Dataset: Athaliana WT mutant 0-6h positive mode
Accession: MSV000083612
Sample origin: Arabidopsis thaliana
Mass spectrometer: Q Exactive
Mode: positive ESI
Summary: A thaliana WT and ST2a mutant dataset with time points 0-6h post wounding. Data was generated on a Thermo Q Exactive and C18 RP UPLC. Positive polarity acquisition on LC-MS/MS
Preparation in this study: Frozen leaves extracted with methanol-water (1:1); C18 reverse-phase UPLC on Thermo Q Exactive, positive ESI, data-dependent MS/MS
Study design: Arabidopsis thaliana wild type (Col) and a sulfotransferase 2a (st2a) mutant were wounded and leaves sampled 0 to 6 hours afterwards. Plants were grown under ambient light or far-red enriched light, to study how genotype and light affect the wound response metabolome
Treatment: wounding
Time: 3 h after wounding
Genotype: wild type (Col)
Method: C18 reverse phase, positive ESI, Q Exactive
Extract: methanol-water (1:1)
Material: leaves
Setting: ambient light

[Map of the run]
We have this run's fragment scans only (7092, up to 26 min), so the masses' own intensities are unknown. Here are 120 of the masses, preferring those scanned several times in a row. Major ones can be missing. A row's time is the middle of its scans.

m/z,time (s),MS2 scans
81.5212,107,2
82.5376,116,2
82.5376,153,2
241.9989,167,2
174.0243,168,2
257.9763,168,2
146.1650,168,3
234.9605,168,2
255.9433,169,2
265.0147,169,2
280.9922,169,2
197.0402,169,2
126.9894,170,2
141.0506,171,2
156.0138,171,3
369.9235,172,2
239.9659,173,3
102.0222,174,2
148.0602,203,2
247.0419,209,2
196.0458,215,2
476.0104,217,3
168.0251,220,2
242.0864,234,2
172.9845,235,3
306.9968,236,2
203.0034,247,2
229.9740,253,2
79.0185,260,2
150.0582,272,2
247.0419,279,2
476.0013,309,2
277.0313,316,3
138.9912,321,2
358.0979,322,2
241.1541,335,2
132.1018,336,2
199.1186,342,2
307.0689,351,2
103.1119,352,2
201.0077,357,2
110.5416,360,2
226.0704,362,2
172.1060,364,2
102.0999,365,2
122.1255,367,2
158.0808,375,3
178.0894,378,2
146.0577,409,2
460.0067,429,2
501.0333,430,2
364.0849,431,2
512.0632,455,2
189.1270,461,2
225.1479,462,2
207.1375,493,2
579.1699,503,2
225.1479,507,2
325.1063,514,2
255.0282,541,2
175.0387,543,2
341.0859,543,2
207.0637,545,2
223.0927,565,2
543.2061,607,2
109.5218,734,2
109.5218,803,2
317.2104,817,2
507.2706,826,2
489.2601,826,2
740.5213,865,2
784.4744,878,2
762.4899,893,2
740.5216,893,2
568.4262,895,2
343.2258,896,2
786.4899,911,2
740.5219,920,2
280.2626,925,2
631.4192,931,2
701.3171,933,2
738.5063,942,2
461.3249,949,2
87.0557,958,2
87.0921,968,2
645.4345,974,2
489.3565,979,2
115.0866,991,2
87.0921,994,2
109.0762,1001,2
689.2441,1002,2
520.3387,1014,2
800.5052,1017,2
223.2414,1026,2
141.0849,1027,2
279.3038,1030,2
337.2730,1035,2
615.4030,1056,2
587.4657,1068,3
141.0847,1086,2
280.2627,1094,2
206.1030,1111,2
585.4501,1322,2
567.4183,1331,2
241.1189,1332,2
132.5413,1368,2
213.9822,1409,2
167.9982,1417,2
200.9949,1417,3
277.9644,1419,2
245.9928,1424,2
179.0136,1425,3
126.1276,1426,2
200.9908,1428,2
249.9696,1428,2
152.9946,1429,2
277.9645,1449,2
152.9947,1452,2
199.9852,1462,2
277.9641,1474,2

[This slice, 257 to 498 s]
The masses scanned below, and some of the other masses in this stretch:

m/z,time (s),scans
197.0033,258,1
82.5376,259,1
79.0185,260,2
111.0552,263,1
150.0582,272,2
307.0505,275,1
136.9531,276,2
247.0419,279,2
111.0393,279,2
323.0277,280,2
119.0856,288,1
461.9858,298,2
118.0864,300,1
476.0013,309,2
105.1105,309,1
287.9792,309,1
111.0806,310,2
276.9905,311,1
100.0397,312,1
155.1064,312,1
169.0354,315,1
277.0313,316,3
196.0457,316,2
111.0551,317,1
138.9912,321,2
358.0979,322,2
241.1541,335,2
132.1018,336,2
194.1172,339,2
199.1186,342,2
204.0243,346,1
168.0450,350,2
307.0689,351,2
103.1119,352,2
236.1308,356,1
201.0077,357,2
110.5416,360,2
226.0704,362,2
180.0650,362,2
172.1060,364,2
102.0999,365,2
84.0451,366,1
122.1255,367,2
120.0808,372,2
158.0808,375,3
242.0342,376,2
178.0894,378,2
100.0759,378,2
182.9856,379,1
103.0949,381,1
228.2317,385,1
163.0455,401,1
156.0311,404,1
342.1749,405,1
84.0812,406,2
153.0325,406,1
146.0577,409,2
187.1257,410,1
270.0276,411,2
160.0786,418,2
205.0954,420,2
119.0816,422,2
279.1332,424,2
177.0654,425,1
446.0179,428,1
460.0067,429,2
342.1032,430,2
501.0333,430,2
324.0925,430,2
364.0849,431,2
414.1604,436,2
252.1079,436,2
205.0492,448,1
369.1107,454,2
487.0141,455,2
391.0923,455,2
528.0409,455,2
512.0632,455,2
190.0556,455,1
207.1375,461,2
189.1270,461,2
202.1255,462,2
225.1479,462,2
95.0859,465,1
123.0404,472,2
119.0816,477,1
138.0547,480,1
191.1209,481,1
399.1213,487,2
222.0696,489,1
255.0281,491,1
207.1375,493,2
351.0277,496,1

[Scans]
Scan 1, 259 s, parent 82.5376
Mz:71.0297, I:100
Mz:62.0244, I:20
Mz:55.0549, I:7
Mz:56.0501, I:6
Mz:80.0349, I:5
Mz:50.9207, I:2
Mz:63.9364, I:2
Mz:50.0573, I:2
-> Not annotated.

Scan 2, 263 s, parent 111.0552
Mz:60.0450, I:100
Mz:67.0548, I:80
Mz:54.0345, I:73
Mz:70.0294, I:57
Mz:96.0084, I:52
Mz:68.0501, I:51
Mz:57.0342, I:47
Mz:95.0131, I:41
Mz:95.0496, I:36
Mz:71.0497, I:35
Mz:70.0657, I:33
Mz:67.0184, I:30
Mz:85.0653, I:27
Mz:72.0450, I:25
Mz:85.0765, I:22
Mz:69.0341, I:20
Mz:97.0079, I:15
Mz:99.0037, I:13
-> Composition C5H7N2O+; not identified further.

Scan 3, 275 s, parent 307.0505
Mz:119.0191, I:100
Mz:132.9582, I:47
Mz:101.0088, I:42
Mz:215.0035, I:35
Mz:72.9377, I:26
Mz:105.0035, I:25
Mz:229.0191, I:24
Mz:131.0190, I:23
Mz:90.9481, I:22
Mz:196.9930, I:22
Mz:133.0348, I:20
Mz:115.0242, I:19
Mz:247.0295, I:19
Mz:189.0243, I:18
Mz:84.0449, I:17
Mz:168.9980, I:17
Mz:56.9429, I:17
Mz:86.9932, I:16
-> Precursor loses C6H8O6 to 131.0190. By mass alone: 84.0449 C4H6NO+.

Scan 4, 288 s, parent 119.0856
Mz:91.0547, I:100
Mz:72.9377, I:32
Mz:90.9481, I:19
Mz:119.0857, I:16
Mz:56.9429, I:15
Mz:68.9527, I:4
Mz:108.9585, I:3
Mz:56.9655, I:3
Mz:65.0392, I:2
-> Precursor loses C2H4 to 91.0547. By mass alone: 91.0547 C7H7+.

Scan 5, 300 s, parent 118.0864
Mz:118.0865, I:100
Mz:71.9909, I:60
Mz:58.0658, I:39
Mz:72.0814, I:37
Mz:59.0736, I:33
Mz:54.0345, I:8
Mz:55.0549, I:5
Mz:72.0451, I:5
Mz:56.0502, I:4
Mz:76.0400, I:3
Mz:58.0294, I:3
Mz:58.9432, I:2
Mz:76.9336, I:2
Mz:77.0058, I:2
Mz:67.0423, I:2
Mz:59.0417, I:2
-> Composition C5H12NO2+; not identified further. Estimated probability 0.98. Likely class: Carboxylic acids and derivatives.
Peak formulas, by exact mass:
- 54.0345: C3H4N+
- 55.0549: C4H7+ (CH5NO2 lost)
- 56.0502: C3H6N+ (C2H6O2 lost)
- 58.0294: C2H4NO+ (C3H8O lost)
- 58.0658: C3H8N+ (C2H4O2 lost)
- 72.0451: C3H6NO+ (C2H6O lost)
- 72.0814: C4H10N+ (CH2O2 lost)
- 76.0400: C2H6NO2+ (C3H6 lost)
- 118.0865: C5H12NO2+ (precursor)

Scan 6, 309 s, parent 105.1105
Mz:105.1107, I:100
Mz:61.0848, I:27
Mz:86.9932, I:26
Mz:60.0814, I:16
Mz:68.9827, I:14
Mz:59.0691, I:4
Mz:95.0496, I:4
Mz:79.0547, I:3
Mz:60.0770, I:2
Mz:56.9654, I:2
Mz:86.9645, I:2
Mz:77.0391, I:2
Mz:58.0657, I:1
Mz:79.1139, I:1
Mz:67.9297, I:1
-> Precursor loses C2H6O to 59.0691.

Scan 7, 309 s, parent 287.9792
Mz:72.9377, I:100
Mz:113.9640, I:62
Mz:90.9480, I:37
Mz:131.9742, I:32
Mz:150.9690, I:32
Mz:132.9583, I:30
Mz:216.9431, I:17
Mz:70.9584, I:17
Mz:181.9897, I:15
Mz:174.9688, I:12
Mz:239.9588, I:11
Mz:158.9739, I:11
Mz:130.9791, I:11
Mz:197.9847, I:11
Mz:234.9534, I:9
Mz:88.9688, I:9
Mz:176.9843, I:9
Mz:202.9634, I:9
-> Reads as inorganic or metal-containing ion. Estimated probability 0.80.

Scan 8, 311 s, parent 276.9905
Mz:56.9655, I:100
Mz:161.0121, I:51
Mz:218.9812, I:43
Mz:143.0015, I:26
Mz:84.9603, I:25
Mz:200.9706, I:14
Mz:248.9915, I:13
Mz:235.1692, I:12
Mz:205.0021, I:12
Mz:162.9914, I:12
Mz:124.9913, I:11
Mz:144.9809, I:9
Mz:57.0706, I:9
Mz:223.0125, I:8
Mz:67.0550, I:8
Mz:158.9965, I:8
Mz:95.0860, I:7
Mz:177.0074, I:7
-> By mass alone: 67.0550 C5H7+, 57.0706 C4H9+.

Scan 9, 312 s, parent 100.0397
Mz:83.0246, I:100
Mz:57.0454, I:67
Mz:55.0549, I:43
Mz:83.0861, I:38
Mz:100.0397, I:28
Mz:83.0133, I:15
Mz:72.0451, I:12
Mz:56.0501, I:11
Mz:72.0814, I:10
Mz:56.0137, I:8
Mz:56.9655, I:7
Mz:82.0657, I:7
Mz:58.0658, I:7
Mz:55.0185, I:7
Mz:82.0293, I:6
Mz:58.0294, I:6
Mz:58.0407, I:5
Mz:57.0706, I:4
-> Precursor loses NH3 to 83.0133, CO to 72.0451, CO2 to 56.0501. By mass alone: 83.0133 C4H3O2+, 82.0293 C4H4NO+, 72.0451 C3H6NO+, 58.0294 C2H4NO+, 56.0501 C3H6N+, 56.0137 C2H2NO+, 55.0185 C3H3O+.

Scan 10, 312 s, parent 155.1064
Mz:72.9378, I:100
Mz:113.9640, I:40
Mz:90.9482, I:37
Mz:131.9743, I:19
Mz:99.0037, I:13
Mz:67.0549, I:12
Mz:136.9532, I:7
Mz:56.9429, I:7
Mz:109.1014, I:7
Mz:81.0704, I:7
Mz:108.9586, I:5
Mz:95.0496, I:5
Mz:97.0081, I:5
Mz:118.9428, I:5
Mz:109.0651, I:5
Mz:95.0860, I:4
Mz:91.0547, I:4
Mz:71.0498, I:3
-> Ion C9H15O2+, likely [M+H]+ of C9H14O2; structure open. Some main peaks are unassigned, so the spectrum may be mixed.

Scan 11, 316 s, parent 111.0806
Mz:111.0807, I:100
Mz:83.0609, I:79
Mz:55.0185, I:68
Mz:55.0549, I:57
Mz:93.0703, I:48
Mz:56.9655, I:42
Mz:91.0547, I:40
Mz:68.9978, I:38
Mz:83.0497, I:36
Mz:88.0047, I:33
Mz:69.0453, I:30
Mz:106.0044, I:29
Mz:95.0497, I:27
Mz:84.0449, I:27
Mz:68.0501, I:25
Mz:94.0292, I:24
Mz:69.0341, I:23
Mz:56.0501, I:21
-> Precursor loses H2O to 93.0703, C2H4 to 83.0497, C3H6 to 69.0341, C4H8 to 55.0185. By mass alone: 95.0497 C6H7O+, 93.0703 C7H9+, 83.0609 C4H7N2+, 83.0497 C5H7O+, 69.0453 C3H5N2+, 69.0341 C4H5O+, 68.0501 C4H6N+, 56.0501 C3H6N+, 55.0549 C4H7+, 55.0185 C3H3O+.

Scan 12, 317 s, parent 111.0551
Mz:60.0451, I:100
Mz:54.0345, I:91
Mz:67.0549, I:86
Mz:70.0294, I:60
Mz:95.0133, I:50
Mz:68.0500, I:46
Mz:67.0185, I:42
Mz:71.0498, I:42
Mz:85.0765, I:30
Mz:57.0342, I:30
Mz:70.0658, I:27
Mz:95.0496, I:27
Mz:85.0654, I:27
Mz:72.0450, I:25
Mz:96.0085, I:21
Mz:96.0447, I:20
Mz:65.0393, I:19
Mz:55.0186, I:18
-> Composition C5H7N2O+; not identified further.

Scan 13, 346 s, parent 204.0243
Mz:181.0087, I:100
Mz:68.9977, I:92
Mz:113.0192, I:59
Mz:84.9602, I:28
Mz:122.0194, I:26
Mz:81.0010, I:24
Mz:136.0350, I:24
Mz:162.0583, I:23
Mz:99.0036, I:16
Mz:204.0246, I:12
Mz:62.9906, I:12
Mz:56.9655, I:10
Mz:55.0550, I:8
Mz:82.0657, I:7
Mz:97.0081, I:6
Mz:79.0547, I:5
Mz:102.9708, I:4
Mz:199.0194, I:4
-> Not annotated.

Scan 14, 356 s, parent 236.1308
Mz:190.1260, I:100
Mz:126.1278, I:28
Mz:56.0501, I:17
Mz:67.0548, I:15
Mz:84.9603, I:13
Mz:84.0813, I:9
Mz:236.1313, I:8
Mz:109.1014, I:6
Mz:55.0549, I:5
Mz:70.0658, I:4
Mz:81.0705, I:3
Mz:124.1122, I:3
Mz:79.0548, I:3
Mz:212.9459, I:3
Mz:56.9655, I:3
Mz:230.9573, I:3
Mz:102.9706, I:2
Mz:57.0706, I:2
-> [M+H]+ of C10H21NO3S; probably 2-amino-9-methanesulfinylnonanoic acid, C[S+]([O-])CCCCCCCC(N)C(=O)O or a near isomer. Estimated probability 0.70.
Peak formulas, by exact mass:
- 55.0549: C4H7+
- 56.0501: C3H6N+
- 67.0548: C5H7+
- 84.0813: C5H10N+
- 109.1014: C8H13+
- 126.1278: C8H16N+
- 190.1260: C9H20NOS+ (CH2O2 lost)
- 236.1313: C10H22NO3S+ (precursor)
Candidates for C10H21NO3S [M+H]+, with the chance of each:
- 2-amino-9-methanesulfinylnonanoic acid, C[S+]([O-])CCCCCCCC(N)C(=O)O (0.27)
- other (0.73)

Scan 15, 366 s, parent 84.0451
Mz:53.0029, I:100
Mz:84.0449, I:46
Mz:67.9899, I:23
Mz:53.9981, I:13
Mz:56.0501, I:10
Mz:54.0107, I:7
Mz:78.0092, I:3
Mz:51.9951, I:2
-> Ion C4H6NO+, likely [M+H]+ of C4H5NO; structure open. Estimated probability 0.70.
Peak formulas, by exact mass:
- 53.0029: C3HO+ (CH5N lost)
- 53.9981: C2NO+ (C2H6 lost)
- 56.0501: C3H6N+ (CO lost)
- 84.0449: C4H6NO+ (precursor)

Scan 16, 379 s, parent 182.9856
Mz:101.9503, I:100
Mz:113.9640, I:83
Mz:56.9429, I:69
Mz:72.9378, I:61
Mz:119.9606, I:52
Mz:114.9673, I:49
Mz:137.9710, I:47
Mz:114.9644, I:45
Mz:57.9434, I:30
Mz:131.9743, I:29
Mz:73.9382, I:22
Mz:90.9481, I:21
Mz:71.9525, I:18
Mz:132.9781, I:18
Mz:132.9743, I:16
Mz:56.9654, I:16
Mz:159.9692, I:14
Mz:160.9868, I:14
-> Reads as inorganic or metal-containing ion. Estimated probability 0.80.

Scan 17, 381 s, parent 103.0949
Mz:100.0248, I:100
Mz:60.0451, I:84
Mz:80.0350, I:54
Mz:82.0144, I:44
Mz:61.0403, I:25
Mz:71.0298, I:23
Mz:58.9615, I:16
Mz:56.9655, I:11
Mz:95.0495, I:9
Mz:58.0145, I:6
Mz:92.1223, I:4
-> Unknown.

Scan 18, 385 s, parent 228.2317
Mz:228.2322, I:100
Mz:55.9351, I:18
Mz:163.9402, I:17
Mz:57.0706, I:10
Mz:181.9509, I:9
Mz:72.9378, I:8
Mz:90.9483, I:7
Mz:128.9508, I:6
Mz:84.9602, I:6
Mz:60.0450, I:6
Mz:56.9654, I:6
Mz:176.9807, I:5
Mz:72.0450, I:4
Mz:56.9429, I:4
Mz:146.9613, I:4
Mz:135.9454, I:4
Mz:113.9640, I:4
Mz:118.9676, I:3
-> Reads as inorganic or metal-containing ion. Estimated probability 0.80.

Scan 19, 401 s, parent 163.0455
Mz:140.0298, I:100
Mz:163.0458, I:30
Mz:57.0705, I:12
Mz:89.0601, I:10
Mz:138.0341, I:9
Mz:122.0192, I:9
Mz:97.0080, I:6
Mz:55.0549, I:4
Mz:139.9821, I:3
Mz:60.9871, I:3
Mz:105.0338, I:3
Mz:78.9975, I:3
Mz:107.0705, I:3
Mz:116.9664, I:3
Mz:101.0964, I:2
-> Unknown.

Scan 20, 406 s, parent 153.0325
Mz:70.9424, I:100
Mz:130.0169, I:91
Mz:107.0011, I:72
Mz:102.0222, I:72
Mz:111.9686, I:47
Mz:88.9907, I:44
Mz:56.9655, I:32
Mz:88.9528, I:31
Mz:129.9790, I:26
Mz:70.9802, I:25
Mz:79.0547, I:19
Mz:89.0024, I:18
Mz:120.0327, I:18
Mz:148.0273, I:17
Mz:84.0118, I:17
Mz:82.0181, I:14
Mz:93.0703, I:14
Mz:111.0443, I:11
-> By mass alone: 79.0547 C6H7+.

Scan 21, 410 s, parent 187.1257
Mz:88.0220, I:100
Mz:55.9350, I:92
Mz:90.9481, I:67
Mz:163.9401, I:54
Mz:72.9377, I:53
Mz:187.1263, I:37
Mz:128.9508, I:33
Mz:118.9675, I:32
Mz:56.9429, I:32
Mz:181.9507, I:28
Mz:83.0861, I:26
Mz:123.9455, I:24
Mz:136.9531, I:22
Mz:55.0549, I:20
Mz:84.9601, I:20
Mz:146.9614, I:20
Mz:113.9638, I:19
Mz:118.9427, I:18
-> Tentative composition C9H19N2S+. The call may need more than this one scan. Some main peaks are unassigned, so the spectrum may be mixed.

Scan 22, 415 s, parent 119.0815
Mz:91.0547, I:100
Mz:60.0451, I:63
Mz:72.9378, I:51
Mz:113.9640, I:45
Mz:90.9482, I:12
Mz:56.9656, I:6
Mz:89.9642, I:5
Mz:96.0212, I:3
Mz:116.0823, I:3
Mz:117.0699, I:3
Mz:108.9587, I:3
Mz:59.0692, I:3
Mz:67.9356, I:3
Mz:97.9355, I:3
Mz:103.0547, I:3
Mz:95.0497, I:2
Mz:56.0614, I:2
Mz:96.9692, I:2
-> Tentative composition C4H11N2O2+. Some main peaks are unassigned, so the spectrum may be mixed.

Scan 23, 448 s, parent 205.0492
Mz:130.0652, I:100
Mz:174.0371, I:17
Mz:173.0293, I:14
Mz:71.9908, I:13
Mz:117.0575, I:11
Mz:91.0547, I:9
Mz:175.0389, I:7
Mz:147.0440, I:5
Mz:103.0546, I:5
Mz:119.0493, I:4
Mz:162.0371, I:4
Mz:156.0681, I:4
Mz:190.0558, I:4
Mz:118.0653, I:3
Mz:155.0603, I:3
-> Tentative composition C11H9O4+. The call may need more than this one scan. Some main peaks are unassigned, so the spectrum may be mixed.

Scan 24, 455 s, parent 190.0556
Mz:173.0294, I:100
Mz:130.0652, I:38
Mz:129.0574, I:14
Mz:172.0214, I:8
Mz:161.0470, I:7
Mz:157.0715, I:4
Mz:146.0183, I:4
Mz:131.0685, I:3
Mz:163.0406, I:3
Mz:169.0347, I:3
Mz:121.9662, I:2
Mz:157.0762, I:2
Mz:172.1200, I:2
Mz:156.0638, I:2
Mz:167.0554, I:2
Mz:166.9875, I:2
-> Precursor loses NH3 to 173.0294. By mass alone: 130.0652 C9H8N+.

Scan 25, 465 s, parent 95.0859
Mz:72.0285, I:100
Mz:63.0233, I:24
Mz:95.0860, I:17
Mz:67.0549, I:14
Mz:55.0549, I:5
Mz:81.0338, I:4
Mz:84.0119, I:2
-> Precursor loses C2H4 to 67.0549. By mass alone: 67.0549 C5H7+.

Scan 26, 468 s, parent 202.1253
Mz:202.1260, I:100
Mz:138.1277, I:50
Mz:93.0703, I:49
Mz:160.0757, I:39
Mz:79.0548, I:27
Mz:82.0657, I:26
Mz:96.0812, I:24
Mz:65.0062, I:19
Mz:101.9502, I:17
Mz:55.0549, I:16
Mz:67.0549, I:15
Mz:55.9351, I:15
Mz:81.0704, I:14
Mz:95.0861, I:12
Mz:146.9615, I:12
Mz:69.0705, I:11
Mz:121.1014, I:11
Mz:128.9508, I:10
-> Tentatively 9-methanesulfinylnonanenitrile, C[S+]([O-])CCCCCCCCC#N (C10H19NOS, [M+H]+). Estimated probability 0.65. Likely class: Sulfoxides.
Peak formulas, by exact mass:
- 55.0549: C4H7+
- 65.0062: CH5OS+
- 67.0549: C5H7+
- 69.0705: C5H9+
- 79.0548: C6H7+
- 81.0704: C6H9+
- 82.0657: C5H8N+
- 93.0703: C7H9+
- 95.0861: C7H11+
- 96.0812: C6H10N+
- 121.1014: C9H13+
- 138.1277: C9H16N+ (CH4OS lost)
- 202.1260: C10H20NOS+ (precursor)
Candidates for C10H19NOS [M+H]+, with the chance of each:
- 9-methanesulfinylnonanenitrile, C[S+]([O-])CCCCCCCCC#N (0.65)
- other (0.35)

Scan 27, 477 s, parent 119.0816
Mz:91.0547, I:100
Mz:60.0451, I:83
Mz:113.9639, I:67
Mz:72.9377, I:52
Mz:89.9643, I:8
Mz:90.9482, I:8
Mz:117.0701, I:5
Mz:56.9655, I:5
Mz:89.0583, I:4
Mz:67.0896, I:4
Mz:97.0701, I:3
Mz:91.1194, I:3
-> Tentative composition C4H11N2O2+. Some main peaks are unassigned, so the spectrum may be mixed.

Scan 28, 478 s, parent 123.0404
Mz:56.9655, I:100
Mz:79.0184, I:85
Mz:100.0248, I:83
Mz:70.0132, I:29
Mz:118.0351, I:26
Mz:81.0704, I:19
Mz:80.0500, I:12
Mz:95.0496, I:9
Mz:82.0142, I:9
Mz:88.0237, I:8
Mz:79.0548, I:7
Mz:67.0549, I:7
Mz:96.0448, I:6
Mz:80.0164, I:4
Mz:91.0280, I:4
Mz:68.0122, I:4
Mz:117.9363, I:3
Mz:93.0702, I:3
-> By mass alone: 67.0549 C5H7+.

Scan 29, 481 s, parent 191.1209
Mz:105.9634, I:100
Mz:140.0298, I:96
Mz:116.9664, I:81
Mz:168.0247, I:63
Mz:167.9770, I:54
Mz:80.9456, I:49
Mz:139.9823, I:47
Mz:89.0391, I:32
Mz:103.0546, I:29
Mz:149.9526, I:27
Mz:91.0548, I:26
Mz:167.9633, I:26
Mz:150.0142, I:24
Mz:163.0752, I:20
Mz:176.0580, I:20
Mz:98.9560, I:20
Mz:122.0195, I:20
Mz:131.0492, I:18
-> Tentative composition C8H19N2OS+. Another ion of the same compound would help confirm this. Some main peaks are unassigned, so the spectrum may be mixed.

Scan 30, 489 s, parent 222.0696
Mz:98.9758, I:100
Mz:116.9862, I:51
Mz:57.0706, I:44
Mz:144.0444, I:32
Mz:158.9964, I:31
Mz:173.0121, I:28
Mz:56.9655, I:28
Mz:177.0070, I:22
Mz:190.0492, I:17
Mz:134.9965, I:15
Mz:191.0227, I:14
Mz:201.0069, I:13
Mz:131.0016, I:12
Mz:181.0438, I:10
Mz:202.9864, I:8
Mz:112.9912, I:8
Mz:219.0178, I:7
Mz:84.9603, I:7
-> Reads as calcium adduct ion (CaC6H18N2O2S+). Estimated probability 0.56.

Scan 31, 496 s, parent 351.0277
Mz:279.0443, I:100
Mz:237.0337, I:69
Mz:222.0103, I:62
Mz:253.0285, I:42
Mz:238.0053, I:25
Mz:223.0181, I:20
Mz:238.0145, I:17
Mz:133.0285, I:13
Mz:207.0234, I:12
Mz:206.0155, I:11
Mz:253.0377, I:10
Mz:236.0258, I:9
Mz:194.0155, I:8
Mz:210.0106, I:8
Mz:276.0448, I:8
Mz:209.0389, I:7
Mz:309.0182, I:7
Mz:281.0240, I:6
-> Tentative formulas, best first: C14H11N2O7S+, score 0.83. Assuming C14H11N2O7S+: assigned product ions: 309.0182 C12H9N2O6S+, 281.0240 C11H9N2O5S+, 279.0443 C12H11N2O4S+, 253.0285 C10H9N2O4S+, 237.0337 C10H9N2O3S+, 223.0181 C9H7N2O3S+, 207.0234 C9H7N2O2S+, 133.0285 C8H5O2+.

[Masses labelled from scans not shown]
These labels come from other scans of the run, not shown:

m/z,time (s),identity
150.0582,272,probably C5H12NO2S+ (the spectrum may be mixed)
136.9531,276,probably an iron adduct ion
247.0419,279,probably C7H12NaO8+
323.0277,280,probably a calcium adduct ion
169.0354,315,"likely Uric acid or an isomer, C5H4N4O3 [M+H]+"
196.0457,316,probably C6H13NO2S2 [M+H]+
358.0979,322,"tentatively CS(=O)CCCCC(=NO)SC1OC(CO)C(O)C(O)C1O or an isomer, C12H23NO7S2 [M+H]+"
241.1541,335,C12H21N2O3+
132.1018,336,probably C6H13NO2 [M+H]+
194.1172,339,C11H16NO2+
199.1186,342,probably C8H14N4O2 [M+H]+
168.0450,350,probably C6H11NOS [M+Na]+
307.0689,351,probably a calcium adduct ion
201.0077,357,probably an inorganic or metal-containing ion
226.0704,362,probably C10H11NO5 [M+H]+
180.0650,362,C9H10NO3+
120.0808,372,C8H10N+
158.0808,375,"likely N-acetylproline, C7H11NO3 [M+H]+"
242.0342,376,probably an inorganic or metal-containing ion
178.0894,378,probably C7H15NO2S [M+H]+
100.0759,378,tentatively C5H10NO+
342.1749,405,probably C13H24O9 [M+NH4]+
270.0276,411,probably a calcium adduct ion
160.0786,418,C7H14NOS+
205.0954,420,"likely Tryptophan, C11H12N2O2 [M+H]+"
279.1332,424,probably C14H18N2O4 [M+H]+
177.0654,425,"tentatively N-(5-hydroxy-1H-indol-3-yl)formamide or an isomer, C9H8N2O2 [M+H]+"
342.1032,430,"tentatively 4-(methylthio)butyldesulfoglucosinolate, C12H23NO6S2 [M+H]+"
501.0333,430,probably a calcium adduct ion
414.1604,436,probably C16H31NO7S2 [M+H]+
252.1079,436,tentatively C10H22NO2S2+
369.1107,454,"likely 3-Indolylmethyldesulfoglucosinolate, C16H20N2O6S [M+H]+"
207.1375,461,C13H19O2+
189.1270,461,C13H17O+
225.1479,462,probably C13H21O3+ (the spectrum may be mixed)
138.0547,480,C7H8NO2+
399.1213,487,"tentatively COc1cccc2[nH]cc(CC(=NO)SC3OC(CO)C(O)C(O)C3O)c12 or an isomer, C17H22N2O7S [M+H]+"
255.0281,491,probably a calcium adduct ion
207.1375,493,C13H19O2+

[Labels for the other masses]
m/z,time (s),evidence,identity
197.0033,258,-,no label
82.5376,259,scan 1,no label
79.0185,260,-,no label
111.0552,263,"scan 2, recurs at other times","probably C5H7N2O+ (perhaps background, or a peak's tail)"
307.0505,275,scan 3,no label
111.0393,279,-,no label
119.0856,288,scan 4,no label
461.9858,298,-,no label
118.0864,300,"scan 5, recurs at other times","C5H12NO2+ (perhaps background, or a peak's tail)"
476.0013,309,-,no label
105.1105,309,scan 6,no label
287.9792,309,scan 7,probably an inorganic or metal-containing ion
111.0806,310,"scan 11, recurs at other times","no label (perhaps background, or a peak's tail)"
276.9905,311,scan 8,no label
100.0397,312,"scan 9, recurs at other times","no label (perhaps background, or a peak's tail)"
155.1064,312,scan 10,probably C9H14O2 [M+H]+ (the spectrum may be mixed)
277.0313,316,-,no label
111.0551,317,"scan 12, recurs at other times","probably C5H7N2O+ (perhaps background, or a peak's tail)"
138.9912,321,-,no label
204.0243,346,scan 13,no label
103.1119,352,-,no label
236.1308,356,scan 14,"likely 2-amino-9-methanesulfinylnonanoic acid or an isomer, C10H21NO3S [M+H]+"
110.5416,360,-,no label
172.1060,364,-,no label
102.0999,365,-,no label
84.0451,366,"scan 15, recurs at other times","probably C4H5NO [M+H]+ (perhaps background, or a peak's tail)"
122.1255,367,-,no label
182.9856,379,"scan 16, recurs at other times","probably an inorganic or metal-containing ion (perhaps background, or a peak's tail)"
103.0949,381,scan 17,no label
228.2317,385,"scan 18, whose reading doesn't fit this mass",no label
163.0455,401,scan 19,no label
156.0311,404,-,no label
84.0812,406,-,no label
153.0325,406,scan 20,no label
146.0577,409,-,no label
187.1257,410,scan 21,tentatively C9H19N2S+ (the spectrum may be mixed)
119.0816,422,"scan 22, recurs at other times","tentatively C4H11N2O2+ (the spectrum may be mixed) (perhaps background, or a peak's tail)"
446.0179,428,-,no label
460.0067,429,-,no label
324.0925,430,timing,probably [M+H-H2O]+ of the molecule that gives 342.1032 (tentatively 4-(methylthio)butyldesulfoglucosinolate)
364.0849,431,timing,probably [M+Na]+ of the molecule that gives 342.1032 (tentatively 4-(methylthio)butyldesulfoglucosinolate)
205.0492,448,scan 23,tentatively C11H9O4+ (the spectrum may be mixed)
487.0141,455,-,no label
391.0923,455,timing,probably [M+Na]+ of the molecule that gives 369.1107 (likely 3-Indolylmethyldesulfoglucosinolate)
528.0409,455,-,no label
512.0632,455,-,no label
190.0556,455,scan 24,no label
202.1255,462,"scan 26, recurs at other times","tentatively 9-methanesulfinylnonanenitrile, C10H19NOS [M+H]+ (perhaps background, or a peak's tail)"
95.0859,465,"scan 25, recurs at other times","no label (perhaps background, or a peak's tail)"
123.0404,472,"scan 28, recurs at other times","no label (perhaps background, or a peak's tail)"
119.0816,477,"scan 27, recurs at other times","tentatively C4H11N2O2+ (the spectrum may be mixed) (perhaps background, or a peak's tail)"
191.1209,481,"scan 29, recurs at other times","tentatively C8H19N2OS+ (the spectrum may be mixed) (perhaps background, or a peak's tail)"
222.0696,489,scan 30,probably a calcium adduct ion
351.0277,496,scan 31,no label

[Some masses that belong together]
- At 430 s, 3 masses probably come from one molecule, tentatively 4-(methylthio)butyldesulfoglucosinolate (C12H23NO6S2): 342.1032 [M+H]+, 364.0849 [M+Na]+ and 324.0925 [M+H-H2O]+.
- At 454 s, 2 masses probably come from one molecule, likely 3-Indolylmethyldesulfoglucosinolate (C16H20N2O6S): 369.1107 [M+H]+ and 391.0923 [M+Na]+.